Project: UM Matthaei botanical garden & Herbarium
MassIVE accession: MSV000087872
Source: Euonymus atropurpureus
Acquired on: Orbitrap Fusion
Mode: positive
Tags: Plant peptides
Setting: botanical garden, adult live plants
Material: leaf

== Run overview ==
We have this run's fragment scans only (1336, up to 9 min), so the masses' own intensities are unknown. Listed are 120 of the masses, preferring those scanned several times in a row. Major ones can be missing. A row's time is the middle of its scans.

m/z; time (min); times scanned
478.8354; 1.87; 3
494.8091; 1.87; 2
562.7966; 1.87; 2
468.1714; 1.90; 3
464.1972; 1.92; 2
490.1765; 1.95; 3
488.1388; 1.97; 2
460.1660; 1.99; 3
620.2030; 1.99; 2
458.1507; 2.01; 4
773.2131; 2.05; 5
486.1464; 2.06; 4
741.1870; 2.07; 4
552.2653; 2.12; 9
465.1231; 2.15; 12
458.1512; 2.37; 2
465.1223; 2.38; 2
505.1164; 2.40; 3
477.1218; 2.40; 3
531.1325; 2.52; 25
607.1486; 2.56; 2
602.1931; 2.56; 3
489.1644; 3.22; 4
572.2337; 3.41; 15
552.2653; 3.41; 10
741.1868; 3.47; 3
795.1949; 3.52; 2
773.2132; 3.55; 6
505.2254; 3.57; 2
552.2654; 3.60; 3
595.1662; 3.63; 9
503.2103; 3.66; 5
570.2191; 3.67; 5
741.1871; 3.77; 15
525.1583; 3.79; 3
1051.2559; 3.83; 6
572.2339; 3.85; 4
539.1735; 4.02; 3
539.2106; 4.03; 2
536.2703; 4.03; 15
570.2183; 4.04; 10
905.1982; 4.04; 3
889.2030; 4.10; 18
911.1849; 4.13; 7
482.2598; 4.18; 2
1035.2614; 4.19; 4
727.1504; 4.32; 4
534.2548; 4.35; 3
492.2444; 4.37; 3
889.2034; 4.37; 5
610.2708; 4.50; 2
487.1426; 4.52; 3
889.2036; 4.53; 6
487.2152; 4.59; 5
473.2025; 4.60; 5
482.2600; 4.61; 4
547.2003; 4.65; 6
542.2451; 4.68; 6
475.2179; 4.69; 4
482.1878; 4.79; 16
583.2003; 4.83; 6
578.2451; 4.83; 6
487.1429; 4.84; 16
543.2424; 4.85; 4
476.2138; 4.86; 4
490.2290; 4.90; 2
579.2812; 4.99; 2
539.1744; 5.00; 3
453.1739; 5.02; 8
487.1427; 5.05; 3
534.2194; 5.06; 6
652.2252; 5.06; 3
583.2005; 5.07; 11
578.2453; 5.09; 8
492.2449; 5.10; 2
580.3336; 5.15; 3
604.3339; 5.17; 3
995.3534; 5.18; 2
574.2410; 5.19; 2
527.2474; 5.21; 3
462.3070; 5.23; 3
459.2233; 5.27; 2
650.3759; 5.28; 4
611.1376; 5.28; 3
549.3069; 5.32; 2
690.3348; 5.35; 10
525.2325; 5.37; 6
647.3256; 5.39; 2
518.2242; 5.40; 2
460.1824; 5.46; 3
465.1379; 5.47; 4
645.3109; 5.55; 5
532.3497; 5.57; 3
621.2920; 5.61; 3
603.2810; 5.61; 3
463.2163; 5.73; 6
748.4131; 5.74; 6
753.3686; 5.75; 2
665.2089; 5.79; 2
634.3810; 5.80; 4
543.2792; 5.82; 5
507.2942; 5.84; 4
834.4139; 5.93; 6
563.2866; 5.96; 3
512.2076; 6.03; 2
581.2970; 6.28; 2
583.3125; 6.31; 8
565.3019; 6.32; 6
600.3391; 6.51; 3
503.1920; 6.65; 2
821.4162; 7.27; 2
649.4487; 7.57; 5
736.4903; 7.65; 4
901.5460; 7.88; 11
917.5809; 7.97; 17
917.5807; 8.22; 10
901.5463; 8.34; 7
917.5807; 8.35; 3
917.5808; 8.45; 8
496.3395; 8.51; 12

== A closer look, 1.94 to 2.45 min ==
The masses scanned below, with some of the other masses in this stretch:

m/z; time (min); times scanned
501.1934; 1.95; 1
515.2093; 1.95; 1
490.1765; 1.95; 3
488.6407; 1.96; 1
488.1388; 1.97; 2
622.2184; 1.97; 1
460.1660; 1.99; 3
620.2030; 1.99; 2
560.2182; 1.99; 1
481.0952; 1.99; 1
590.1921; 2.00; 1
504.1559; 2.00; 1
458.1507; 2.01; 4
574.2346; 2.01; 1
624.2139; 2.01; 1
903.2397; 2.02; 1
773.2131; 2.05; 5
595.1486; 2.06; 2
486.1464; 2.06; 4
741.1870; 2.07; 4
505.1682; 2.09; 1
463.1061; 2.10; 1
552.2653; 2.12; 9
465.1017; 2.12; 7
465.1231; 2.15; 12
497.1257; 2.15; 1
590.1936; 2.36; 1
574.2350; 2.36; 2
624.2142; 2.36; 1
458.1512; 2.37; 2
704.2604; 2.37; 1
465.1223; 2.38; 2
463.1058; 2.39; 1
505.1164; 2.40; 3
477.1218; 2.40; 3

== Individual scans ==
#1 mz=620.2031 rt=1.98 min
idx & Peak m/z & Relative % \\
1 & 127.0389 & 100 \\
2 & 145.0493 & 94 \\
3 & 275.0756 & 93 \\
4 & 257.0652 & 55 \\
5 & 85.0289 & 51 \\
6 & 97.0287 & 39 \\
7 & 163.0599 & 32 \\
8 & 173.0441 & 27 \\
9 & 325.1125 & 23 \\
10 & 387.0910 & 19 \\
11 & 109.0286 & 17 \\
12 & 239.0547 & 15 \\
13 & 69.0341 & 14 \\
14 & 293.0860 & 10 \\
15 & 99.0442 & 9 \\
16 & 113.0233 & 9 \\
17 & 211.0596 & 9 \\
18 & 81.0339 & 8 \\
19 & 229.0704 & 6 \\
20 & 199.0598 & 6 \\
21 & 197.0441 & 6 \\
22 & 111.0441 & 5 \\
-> C22H38NO19+; most likely C22H34O19 as [M+NH4]+. No structure assigned.
Fragment ions: m/z 69.0341 C4H5O+; m/z 81.0339 C5H5O+; m/z 85.0289 C4H5O2+; m/z 97.0287 C5H5O2+; m/z 99.0442 C5H7O2+; m/z 109.0286 C6H5O2+; m/z 111.0441 C6H7O2+; m/z 113.0233 C5H5O3+; m/z 127.0389 C6H7O3+; m/z 145.0493 C6H9O4+; m/z 163.0599 C6H11O5+; m/z 173.0441 C7H9O5+; m/z 197.0441 C9H9O5+; m/z 199.0598 C9H11O5+; m/z 211.0596 C10H11O5+; m/z 229.0704 C10H13O6+; m/z 239.0547 C11H11O6+; m/z 257.0652 C11H13O7+; m/z 275.0756 C11H15O8+; m/z 293.0860 C11H17O9+; m/z 325.1125 C12H21O10+

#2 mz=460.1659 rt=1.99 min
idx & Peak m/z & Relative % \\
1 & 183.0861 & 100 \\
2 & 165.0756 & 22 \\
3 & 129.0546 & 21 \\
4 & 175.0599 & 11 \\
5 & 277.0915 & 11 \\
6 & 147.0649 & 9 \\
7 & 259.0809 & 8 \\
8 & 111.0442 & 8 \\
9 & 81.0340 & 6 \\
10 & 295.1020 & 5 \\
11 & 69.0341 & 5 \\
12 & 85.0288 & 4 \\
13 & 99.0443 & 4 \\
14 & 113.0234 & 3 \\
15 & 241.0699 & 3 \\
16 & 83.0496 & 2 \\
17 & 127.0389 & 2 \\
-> C16H30NO14+; most likely C16H26O14 as [M+NH4]+. No structure assigned. This scan alone may not settle the call.
Fragment ions: m/z 69.0341 C4H5O+; m/z 81.0340 C5H5O+; m/z 85.0288 C4H5O2+; m/z 111.0442 C6H7O2+; m/z 129.0546 C6H9O3+; m/z 147.0649 C6H11O4+; m/z 165.0756 C6H13O5+; m/z 175.0599 C7H11O5+; m/z 183.0861 C6H15O6+; m/z 277.0915 C11H17O8+; m/z 295.1020 C11H19O9+

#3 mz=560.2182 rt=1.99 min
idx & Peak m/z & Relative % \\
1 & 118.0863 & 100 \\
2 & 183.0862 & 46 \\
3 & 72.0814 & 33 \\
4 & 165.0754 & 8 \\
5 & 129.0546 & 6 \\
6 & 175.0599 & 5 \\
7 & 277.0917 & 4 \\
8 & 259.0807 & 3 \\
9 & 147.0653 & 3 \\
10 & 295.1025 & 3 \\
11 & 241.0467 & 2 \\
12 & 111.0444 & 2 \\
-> Ranked ion formulas (unconfirmed): C21H38NO16+ 0.90. Under C21H38NO16+: assigned ions: 277.0917 C11H17O8+, 183.0862 C6H15O6+, 175.0599 C7H11O5+, 165.0754 C6H13O5+, 129.0546 C6H9O3+, 118.0863 C5H12NO2+, 72.0814 C4H10N+.

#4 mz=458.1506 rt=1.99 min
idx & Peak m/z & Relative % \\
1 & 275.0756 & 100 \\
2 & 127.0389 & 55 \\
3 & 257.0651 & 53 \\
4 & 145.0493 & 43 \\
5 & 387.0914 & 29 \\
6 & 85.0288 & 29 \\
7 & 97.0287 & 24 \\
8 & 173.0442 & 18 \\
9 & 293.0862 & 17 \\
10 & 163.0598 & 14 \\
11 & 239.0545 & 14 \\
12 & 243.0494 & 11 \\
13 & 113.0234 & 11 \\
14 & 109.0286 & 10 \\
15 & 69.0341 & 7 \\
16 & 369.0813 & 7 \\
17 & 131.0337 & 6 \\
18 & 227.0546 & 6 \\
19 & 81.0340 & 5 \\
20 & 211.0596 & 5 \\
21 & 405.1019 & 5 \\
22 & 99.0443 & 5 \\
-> C16H28NO14+; most likely C16H24O14 as [M+NH4]+. No structure assigned.
Fragment ions: m/z 69.0341 C4H5O+; m/z 81.0340 C5H5O+; m/z 85.0288 C4H5O2+; m/z 97.0287 C5H5O2+; m/z 99.0443 C5H7O2+; m/z 109.0286 C6H5O2+; m/z 113.0234 C5H5O3+; m/z 127.0389 C6H7O3+; m/z 131.0337 C5H7O4+; m/z 145.0493 C6H9O4+; m/z 163.0598 C6H11O5+; m/z 173.0442 C7H9O5+; m/z 211.0596 C10H11O5+; m/z 227.0546 C10H11O6+; m/z 239.0545 C11H11O6+; m/z 243.0494 C10H11O7+; m/z 275.0756 C11H15O8+; m/z 293.0862 C11H17O9+; m/z 369.0813 C16H17O10+; m/z 387.0914 C16H19O11+; m/z 405.1019 C16H21O12+ (2 H2O + NH3 lost)

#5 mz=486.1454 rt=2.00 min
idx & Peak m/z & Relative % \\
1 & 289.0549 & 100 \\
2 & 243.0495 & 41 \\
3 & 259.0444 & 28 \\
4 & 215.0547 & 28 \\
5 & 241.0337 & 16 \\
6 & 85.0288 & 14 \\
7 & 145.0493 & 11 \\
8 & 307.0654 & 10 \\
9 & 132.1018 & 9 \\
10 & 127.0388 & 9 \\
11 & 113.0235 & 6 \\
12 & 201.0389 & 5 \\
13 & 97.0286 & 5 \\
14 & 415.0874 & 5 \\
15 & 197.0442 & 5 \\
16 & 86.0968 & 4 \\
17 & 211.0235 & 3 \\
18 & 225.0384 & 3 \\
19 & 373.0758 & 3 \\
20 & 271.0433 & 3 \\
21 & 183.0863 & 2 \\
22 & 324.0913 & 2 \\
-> Level 4: C17H28NO15+.
Fragment ions: m/z 85.0288 C4H5O2+; m/z 97.0286 C5H5O2+; m/z 113.0235 C5H5O3+; m/z 127.0388 C6H7O3+; m/z 132.1018 C6H14NO2+; m/z 145.0493 C6H9O4+; m/z 197.0442 C9H9O5+; m/z 201.0389 C8H9O6+; m/z 215.0547 C9H11O6+; m/z 241.0337 C10H9O7+; m/z 243.0495 C10H11O7+; m/z 259.0444 C10H11O8+; m/z 289.0549 C11H13O9+; m/z 307.0654 C11H15O10+; m/z 415.0874 C17H19O12+

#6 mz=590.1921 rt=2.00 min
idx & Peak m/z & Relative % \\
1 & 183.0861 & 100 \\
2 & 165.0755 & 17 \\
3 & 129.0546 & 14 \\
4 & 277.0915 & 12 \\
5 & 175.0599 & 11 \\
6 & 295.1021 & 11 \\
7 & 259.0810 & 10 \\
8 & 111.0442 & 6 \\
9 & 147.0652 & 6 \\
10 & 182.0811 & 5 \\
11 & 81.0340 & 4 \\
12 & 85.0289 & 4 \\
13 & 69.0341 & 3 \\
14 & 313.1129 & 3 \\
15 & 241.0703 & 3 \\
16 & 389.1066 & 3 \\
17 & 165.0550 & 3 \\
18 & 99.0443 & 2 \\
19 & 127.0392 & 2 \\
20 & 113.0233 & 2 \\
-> Precursor ion composition C21H36NO18+; no structure assigned.
Fragment ions: m/z 81.0340 C5H5O+; m/z 85.0289 C4H5O2+; m/z 111.0442 C6H7O2+; m/z 129.0546 C6H9O3+; m/z 147.0652 C6H11O4+; m/z 165.0755 C6H13O5+; m/z 175.0599 C7H11O5+; m/z 182.0811 C9H12NO3+; m/z 183.0861 C6H15O6+; m/z 259.0810 C11H15O7+; m/z 277.0915 C11H17O8+; m/z 295.1021 C11H19O9+

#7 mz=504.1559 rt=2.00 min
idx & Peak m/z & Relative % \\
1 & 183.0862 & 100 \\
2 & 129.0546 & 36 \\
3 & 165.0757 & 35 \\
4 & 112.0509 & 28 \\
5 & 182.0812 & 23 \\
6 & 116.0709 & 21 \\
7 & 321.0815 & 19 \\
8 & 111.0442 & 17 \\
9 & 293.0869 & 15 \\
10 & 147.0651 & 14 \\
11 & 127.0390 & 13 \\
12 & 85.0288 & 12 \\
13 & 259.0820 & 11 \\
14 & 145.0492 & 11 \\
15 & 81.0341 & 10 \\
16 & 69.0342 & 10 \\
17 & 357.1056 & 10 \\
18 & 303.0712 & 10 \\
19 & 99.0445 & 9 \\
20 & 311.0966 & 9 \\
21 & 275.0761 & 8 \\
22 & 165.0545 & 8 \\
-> Small ions: 116.0709 C5H10NO2+, 111.0442 C6H7O2+, 99.0445 C5H7O2+, 85.0288 C4H5O2+, 81.0341 C5H5O+, 69.0342 C4H5O+.

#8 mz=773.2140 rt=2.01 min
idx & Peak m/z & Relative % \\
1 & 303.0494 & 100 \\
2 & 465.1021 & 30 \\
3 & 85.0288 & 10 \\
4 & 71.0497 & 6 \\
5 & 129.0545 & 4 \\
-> C33H41O21+; most likely C33H40O21 as [M+H]+. No structure assigned. Class: Flavonoids.
Fragment ions: m/z 71.0497 C4H7O+; m/z 85.0288 C4H5O2+; m/z 303.0494 C15H11O7+; m/z 465.1021 C21H21O12+
Possible structures for C33H40O21 [M+H]+ (probability): CC1OC(OC2C(Oc3c(-c4ccc(O)c(O)c4)oc4cc(OC5OC(CO)C(O)C(O)C5O)cc(O)c4c3=O)OC(CO)C(O)C2O)C(O)C(O)C1O (0.08); CC1OC(OCC2OC(Oc3c(-c4ccc(O)cc4)oc4cc(O)c(OC5OC(CO)C(O)C(O)C5O)c(O)c4c3=O)C(O)C(O)C2O)C(O)C(O)C1O (0.04); CC1OC(OCC2OC(Oc3cc(O)c4c(=O)c(OC5OC(CO)C(O)C(O)C5O)c(-c5ccc(O)c(O)c5)oc4c3)C(O)C(O)C2O)C(O)C(O)C1O (0.03); other (0.85)

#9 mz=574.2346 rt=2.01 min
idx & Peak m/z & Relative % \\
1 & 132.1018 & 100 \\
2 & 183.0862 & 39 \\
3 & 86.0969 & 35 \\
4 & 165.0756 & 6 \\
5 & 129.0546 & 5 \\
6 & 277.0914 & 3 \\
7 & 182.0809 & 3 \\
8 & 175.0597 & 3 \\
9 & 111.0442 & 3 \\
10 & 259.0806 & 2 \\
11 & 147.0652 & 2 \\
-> Ranked ion formulas (unconfirmed): C22H40NO16+ 0.90. Under C22H40NO16+: fragments: 183.0862 C6H15O6+, 165.0756 C6H13O5+, 129.0546 C6H9O3+.

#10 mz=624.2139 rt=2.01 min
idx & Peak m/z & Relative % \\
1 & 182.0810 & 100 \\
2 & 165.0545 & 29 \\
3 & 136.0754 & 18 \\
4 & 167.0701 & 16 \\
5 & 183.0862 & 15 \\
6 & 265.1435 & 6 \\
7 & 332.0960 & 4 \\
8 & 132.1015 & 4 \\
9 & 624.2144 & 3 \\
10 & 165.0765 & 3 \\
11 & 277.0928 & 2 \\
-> Precursor ion composition C25H38NO17+; no structure assigned.
Fragment ions: m/z 165.0545 C9H9O3+; m/z 167.0701 C9H11O3+; m/z 182.0810 C9H12NO3+; m/z 265.1435 C15H21O4+; m/z 624.2144 C25H38NO17+ precursor

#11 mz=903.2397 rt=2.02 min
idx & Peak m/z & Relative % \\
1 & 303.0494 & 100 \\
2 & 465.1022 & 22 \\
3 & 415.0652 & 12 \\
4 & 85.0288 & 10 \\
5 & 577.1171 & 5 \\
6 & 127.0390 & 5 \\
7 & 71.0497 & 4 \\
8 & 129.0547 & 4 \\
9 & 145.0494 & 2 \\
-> C38H47O25+; most likely C38H46O25 as [M+H]+. No structure assigned. Class: Flavonoids.
Fragment ions: m/z 71.0497 C4H7O+; m/z 85.0288 C4H5O2+; m/z 127.0390 C6H7O3+; m/z 129.0547 C6H9O3+; m/z 303.0494 C15H11O7+; m/z 415.0652 C20H15O10+; m/z 465.1022 C21H21O12+; m/z 577.1171 C26H25O15+

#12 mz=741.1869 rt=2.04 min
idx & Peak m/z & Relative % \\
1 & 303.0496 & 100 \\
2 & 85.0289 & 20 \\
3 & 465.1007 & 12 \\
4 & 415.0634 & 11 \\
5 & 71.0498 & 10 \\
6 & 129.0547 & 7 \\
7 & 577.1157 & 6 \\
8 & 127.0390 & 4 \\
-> C32H37O20+; most likely C32H36O20 as [M+H]+. No structure assigned. Class: Flavonoids.
Fragment ions: m/z 71.0498 C4H7O+; m/z 85.0289 C4H5O2+; m/z 127.0390 C6H7O3+; m/z 129.0547 C6H9O3+; m/z 303.0496 C15H11O7+

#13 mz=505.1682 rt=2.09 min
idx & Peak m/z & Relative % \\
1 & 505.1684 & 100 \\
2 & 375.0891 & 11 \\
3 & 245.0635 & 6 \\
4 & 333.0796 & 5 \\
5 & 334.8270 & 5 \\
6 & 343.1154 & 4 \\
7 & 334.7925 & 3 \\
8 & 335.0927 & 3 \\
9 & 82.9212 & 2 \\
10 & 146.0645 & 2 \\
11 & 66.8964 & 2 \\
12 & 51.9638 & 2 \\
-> Ion formula probably C23H30NaO11+.
Fragment ions: m/z 245.0635 C8H14NaO7+; m/z 333.0796 C11H18NaO10+; m/z 335.0927 C20H15O5+; m/z 343.1154 C17H20NaO6+; m/z 375.0891 C13H20NaO11+; m/z 505.1684 C23H30NaO11+ precursor

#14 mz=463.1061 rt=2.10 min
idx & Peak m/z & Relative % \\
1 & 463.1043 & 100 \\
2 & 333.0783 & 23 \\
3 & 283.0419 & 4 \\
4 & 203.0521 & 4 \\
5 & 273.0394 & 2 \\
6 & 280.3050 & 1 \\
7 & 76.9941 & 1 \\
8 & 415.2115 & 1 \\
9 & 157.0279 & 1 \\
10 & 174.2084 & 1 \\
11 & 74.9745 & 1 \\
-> C16H24NaO14+; most likely C16H24O14 as [M+Na]+. No structure assigned. Another ion of the same compound would help confirm this.
Fragment ions: m/z 203.0521 C6H12NaO6+; m/z 273.0394 C14H9O6+; m/z 283.0419 C10H12NaO8+; m/z 333.0783 C11H18NaO10+; m/z 463.1043 C16H24NaO14+ precursor

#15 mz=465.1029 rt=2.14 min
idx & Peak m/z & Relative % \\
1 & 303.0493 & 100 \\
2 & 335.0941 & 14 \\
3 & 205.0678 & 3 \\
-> The ion is C21H21O12+. Class: Flavonoids. This scan alone may not settle the call.
Fragment ions: m/z 303.0493 C15H11O7+

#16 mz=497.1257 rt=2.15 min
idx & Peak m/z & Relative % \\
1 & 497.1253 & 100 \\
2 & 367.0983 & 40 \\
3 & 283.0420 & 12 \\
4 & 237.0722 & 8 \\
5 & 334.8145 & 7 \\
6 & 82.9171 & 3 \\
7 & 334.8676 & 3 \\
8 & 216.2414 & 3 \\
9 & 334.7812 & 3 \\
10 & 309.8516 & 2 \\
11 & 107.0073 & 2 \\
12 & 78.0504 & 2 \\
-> Ion formula probably C20H26NaO13+. Another ion of the same compound would help confirm this.

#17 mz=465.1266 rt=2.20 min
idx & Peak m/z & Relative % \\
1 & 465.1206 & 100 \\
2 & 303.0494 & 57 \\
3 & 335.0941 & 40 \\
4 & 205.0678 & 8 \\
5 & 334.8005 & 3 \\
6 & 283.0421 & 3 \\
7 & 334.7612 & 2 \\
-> Ranked ion formulas (unconfirmed): C20H25N4O5S2+ 0.13.

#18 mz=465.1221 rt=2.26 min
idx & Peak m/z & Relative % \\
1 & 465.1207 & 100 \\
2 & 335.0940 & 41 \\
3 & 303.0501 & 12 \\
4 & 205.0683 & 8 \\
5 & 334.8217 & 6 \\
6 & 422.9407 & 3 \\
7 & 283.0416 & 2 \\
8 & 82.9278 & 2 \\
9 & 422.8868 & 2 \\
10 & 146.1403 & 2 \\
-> Ranked ion formulas (unconfirmed): C22H25O9S+ 0.19.

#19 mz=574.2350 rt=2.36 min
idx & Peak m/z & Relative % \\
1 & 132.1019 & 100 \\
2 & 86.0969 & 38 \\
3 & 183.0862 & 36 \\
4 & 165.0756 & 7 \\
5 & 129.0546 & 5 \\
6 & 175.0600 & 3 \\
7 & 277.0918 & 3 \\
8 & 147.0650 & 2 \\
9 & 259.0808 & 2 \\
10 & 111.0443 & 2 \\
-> Ranked ion formulas (unconfirmed): C22H40NO16+ 0.87. Under C22H40NO16+: fragment formulas: 183.0862 C6H15O6+, 165.0756 C6H13O5+, 129.0546 C6H9O3+.

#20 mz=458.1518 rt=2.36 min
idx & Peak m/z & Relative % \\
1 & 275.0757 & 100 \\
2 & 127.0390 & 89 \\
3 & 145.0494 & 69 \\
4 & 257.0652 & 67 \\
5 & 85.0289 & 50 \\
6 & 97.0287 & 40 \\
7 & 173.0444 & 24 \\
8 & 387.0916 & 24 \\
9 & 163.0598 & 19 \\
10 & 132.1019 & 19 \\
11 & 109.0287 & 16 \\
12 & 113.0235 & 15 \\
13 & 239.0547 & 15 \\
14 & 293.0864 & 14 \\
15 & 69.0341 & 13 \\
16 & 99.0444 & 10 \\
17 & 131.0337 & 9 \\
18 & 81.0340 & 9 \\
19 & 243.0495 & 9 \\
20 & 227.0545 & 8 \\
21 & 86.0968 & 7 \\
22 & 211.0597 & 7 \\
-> C16H28NO14+; most likely C16H24O14 as [M+NH4]+. No structure assigned.
Fragment ions: m/z 69.0341 C4H5O+; m/z 81.0340 C5H5O+; m/z 85.0289 C4H5O2+; m/z 97.0287 C5H5O2+; m/z 99.0444 C5H7O2+; m/z 109.0287 C6H5O2+; m/z 113.0235 C5H5O3+; m/z 127.0390 C6H7O3+; m/z 131.0337 C5H7O4+; m/z 145.0494 C6H9O4+; m/z 163.0598 C6H11O5+; m/z 173.0444 C7H9O5+; m/z 211.0597 C10H11O5+; m/z 227.0545 C10H11O6+; m/z 239.0547 C11H11O6+; m/z 243.0495 C10H11O7+; m/z 275.0757 C11H15O8+; m/z 293.0864 C11H17O9+; m/z 387.0916 C16H19O11+

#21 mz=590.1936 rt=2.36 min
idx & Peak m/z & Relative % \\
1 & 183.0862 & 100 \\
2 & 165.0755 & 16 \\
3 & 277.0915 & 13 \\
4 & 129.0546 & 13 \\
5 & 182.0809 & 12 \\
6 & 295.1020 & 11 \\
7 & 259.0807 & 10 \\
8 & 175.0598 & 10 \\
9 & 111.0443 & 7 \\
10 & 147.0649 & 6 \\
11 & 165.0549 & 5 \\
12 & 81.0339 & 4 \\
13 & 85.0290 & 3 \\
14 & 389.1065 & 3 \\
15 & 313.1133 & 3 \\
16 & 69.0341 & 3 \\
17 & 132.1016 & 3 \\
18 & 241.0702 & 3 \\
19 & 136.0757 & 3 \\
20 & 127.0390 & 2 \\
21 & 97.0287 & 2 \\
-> Ranked ion formulas (unconfirmed): C21H36NO18+ 0.83. Under C21H36NO18+: fragment formulas: 295.1020 C11H19O9+, 277.0915 C11H17O8+, 259.0807 C11H15O7+, 183.0862 C6H15O6+, 182.0809 C9H12NO3+, 175.0598 C7H11O5+, 165.0755 C6H13O5+, 165.0549 C9H9O3+, 147.0649 C6H11O4+, 129.0546 C6H9O3+, 111.0443 C6H7O2+.

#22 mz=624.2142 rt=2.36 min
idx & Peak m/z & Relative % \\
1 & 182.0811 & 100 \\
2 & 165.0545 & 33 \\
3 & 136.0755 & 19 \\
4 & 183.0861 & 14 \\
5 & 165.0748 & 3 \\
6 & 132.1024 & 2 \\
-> Ranked ion formulas (unconfirmed): C25H38NO17+ 0.88. Top candidate: [M+NH4]+ of C25H34O17. Under C25H38NO17+: fragment formulas: 182.0811 C9H12NO3+, 165.0545 C9H9O3+.

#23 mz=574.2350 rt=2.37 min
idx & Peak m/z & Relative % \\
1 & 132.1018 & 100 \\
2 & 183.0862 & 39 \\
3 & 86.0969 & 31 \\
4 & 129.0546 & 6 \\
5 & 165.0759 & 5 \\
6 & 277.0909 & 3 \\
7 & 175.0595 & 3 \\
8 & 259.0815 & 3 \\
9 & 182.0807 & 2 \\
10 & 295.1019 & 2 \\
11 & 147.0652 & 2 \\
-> Ranked ion formulas (unconfirmed): C22H40NO16+ 0.86. Under C22H40NO16+: fragment formulas: 183.0862 C6H15O6+, 165.0759 C6H13O5+, 129.0546 C6H9O3+.

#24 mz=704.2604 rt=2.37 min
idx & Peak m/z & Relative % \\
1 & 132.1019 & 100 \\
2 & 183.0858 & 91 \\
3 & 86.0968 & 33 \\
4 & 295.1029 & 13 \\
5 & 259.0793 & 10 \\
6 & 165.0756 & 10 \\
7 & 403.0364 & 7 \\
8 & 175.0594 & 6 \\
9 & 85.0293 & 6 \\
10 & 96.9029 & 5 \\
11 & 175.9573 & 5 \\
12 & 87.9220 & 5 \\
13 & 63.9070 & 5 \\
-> Ranked ion formulas (unconfirmed): C38H39N3NaO9+ 0.17. Small ions: 86.0968 C5H12N+, 85.0293 C4H5O2+.

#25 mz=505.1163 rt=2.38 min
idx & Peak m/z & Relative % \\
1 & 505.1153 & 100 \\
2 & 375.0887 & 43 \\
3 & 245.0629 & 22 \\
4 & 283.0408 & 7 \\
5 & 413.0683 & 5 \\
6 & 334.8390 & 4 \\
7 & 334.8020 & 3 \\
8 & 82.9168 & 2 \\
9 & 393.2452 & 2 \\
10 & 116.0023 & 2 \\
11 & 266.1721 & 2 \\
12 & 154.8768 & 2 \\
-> C18H26NaO15+; most likely C18H26O15 as [M+Na]+. No structure assigned. Another ion of the same compound would help confirm this.
Fragment ions: m/z 245.0629 C8H14NaO7+; m/z 375.0887 C13H20NaO11+; m/z 413.0683 C15H18NaO12+ (C3H8O3 lost); m/z 505.1153 C18H26NaO15+ precursor

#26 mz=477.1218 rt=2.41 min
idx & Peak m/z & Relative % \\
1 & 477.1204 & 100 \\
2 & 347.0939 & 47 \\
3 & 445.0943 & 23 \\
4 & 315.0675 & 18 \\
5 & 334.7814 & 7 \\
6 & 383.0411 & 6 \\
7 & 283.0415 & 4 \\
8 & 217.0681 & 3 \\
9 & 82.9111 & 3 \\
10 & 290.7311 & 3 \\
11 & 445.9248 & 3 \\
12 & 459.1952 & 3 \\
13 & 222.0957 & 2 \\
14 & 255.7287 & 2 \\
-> C17H26NaO14+; most likely C17H26O14 as [M+Na]+. No structure assigned.
Fragment ions: m/z 217.0681 C7H14NaO6+; m/z 283.0415 C10H12NaO8+; m/z 315.0675 C11H16NaO9+; m/z 347.0939 C12H20NaO10+; m/z 445.0943 C16H22NaO13+ (CH4O lost); m/z 477.1204 C17H26NaO14+ precursor

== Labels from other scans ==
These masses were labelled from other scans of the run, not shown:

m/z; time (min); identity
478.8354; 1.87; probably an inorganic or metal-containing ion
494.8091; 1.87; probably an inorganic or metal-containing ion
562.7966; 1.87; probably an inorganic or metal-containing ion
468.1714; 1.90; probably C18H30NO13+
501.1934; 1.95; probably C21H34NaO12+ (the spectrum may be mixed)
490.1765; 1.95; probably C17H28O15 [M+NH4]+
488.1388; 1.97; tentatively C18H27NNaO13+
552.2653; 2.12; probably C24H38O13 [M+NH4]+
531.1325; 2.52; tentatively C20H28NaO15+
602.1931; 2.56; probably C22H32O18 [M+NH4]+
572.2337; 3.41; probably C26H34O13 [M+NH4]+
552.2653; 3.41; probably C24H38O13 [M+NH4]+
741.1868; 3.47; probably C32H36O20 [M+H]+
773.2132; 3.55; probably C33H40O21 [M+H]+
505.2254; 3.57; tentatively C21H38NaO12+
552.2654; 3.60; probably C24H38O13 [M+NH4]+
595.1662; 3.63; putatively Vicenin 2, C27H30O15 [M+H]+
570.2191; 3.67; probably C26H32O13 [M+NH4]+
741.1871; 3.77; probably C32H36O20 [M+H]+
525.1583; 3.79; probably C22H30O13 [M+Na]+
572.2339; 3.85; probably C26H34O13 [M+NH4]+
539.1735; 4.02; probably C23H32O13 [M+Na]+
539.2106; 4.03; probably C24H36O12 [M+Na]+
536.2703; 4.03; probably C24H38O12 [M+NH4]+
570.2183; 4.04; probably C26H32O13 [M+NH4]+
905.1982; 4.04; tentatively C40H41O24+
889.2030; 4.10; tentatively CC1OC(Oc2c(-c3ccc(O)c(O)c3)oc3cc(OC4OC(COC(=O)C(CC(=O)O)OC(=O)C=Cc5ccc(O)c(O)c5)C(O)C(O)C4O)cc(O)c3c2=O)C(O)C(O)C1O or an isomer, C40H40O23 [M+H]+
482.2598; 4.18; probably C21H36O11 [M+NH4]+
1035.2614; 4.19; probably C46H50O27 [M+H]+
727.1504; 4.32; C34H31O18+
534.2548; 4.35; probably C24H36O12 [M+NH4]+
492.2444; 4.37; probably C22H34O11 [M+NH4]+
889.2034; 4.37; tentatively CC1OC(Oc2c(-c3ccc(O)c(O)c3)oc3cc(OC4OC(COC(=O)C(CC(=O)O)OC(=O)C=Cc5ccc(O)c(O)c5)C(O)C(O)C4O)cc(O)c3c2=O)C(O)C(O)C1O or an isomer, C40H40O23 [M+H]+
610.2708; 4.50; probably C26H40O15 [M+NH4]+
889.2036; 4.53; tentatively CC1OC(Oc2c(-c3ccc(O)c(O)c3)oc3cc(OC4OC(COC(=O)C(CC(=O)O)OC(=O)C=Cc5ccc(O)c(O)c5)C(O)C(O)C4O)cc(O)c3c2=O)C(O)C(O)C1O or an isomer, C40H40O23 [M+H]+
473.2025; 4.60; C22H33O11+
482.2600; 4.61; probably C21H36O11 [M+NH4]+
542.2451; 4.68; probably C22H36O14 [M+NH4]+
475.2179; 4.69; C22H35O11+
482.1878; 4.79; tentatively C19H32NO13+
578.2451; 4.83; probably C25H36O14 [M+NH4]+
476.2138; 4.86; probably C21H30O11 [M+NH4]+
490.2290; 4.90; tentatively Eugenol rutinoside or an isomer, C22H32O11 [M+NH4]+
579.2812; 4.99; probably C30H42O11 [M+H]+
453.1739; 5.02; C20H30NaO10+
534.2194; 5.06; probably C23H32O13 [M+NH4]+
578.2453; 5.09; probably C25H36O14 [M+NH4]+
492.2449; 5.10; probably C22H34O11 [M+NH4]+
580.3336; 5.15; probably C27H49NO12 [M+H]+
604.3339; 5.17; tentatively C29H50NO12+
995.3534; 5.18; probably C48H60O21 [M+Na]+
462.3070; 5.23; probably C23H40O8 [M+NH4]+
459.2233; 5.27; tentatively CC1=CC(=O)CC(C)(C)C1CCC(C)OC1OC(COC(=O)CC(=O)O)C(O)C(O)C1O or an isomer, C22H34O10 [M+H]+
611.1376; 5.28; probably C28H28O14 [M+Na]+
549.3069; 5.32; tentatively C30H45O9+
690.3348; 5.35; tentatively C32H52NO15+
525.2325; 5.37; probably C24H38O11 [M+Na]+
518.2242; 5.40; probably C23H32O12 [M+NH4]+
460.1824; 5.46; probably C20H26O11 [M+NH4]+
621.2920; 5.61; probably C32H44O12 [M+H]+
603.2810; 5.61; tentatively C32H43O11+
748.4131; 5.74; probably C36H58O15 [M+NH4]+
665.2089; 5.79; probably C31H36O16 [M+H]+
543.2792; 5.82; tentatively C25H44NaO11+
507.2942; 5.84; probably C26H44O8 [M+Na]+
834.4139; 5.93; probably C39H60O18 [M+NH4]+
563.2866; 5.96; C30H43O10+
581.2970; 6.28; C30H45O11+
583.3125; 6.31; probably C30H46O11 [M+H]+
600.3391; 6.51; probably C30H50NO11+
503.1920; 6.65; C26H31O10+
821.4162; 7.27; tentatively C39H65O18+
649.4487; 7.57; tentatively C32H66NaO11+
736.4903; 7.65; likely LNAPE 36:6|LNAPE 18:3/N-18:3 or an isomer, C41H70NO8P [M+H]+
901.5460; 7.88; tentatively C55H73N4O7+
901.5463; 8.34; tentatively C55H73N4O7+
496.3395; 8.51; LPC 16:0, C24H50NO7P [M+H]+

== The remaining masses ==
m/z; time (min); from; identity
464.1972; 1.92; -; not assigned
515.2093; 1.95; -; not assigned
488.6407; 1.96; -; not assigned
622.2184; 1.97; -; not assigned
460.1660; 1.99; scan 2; probably C16H26O14 [M+NH4]+
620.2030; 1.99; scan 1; probably C22H34O19 [M+NH4]+
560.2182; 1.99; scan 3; not assigned
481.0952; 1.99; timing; probably [M+K]+ of the molecule that gives 460.1660 (C16H26O14)
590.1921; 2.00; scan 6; C21H36NO18+
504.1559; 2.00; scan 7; not assigned
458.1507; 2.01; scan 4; probably C16H24O14 [M+NH4]+
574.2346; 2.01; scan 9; not assigned
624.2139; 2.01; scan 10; C25H38NO17+
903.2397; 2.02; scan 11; probably C38H46O25 [M+H]+
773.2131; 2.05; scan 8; probably C33H40O21 [M+H]+
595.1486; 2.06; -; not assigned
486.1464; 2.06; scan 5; C17H28NO15+
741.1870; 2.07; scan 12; probably C32H36O20 [M+H]+
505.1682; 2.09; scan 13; tentatively C23H30NaO11+
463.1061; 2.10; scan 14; probably C16H24O14 [M+Na]+
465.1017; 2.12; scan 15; probably C21H21O12+
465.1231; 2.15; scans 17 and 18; not assigned
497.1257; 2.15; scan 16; tentatively C20H26NaO13+
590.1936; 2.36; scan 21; not assigned
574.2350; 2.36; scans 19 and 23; not assigned
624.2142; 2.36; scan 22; not assigned
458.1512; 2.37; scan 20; probably C16H24O14 [M+NH4]+
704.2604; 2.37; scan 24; not assigned
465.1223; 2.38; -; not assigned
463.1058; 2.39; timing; probably [M+Na]+ of the molecule that gives 458.1512 (C16H24O14)
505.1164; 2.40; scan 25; probably C18H26O15 [M+Na]+
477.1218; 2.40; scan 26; probably C17H26O14 [M+Na]+
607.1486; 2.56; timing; probably [M+Na]+ of the molecule that gives 602.1931 (C22H32O18)
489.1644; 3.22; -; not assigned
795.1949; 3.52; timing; probably [M+Na]+ of the molecule that gives 773.2132 (C33H40O21)
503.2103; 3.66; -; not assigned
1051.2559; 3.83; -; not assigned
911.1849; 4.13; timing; probably [M+Na]+ of the molecule that gives 889.2030 (C40H40O23)
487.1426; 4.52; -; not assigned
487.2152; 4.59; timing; probably [M+Na]+ of the molecule that gives 482.2600 (C21H36O11)
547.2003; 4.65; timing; probably [M+Na]+ of the molecule that gives 542.2451 (C22H36O14)
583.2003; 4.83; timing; probably [M+Na]+ of the molecule that gives 578.2451 (C25H36O14)
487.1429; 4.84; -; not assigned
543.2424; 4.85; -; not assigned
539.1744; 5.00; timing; probably [M+Na]+ of the molecule that gives 534.2194 (C23H32O13)
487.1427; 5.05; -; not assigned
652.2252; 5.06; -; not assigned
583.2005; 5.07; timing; probably [M+Na]+ of the molecule that gives 578.2453 (C25H36O14)
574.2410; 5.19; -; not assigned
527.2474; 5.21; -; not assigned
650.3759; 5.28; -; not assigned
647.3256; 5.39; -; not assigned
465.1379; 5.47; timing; probably [M+Na]+ of the molecule that gives 460.1824 (C20H26O11)
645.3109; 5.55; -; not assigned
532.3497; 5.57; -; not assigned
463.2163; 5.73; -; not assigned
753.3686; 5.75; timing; probably [M+Na]+ of the molecule that gives 748.4131 (C36H58O15)
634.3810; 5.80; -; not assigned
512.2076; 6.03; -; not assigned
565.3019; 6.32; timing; probably [M+H-H2O]+ of the molecule that gives 583.3125 (C30H46O11)
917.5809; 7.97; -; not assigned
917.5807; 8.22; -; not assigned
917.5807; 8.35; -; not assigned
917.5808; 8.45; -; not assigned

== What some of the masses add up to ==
- At 1.99 min, 2 masses probably come from one molecule, C16H26O14: 460.1660 [M+NH4]+ and 481.0952 [M+K]+.
- At 2.37 min, 2 masses probably come from one molecule, C16H24O14: 458.1512 [M+NH4]+ and 463.1058 [M+Na]+.
- At 2.56 min, 2 masses probably come from one molecule, C22H32O18: 602.1931 [M+NH4]+ and 607.1486 [M+Na]+.
- At 3.55 min, 2 masses probably come from one molecule, C33H40O21: 773.2132 [M+H]+ and 795.1949 [M+Na]+.
- At 4.10 min, 2 masses probably come from one molecule, tentatively CC1OC(Oc2c(-c3ccc(O)c(O)c3)oc3cc(OC4OC(COC(=O)C(CC(=O)O)OC(=O)C=Cc5ccc(O)c(O)c5)C(O)C(O)C4O)cc(O)c3c2=O)C(O)C(O)C1O or an isomer (C40H40O23): 889.2030 [M+H]+ and 911.1849 [M+Na]+.
- At 4.61 min, 2 masses probably come from one molecule, C21H36O11: 482.2600 [M+NH4]+ and 487.2152 [M+Na]+.
- At 4.68 min, 2 masses probably come from one molecule, C22H36O14: 542.2451 [M+NH4]+ and 547.2003 [M+Na]+.
- At 4.83 min, 2 masses probably come from one molecule, C25H36O14: 578.2451 [M+NH4]+ and 583.2003 [M+Na]+.
- At 5.06 min, 2 masses probably come from one molecule, C23H32O13: 534.2194 [M+NH4]+ and 539.1744 [M+Na]+.
- At 5.09 min, 2 masses probably come from one molecule, C25H36O14: 578.2453 [M+NH4]+ and 583.2005 [M+Na]+.
- At 5.46 min, 2 masses probably come from one molecule, C20H26O11: 460.1824 [M+NH4]+ and 465.1379 [M+Na]+.
- At 5.74 min, 2 masses probably come from one molecule, C36H58O15: 748.4131 [M+NH4]+ and 753.3686 [M+Na]+.
- At 6.31 min, 2 masses probably come from one molecule, C30H46O11: 583.3125 [M+H]+ and 565.3019 [M+H-H2O]+.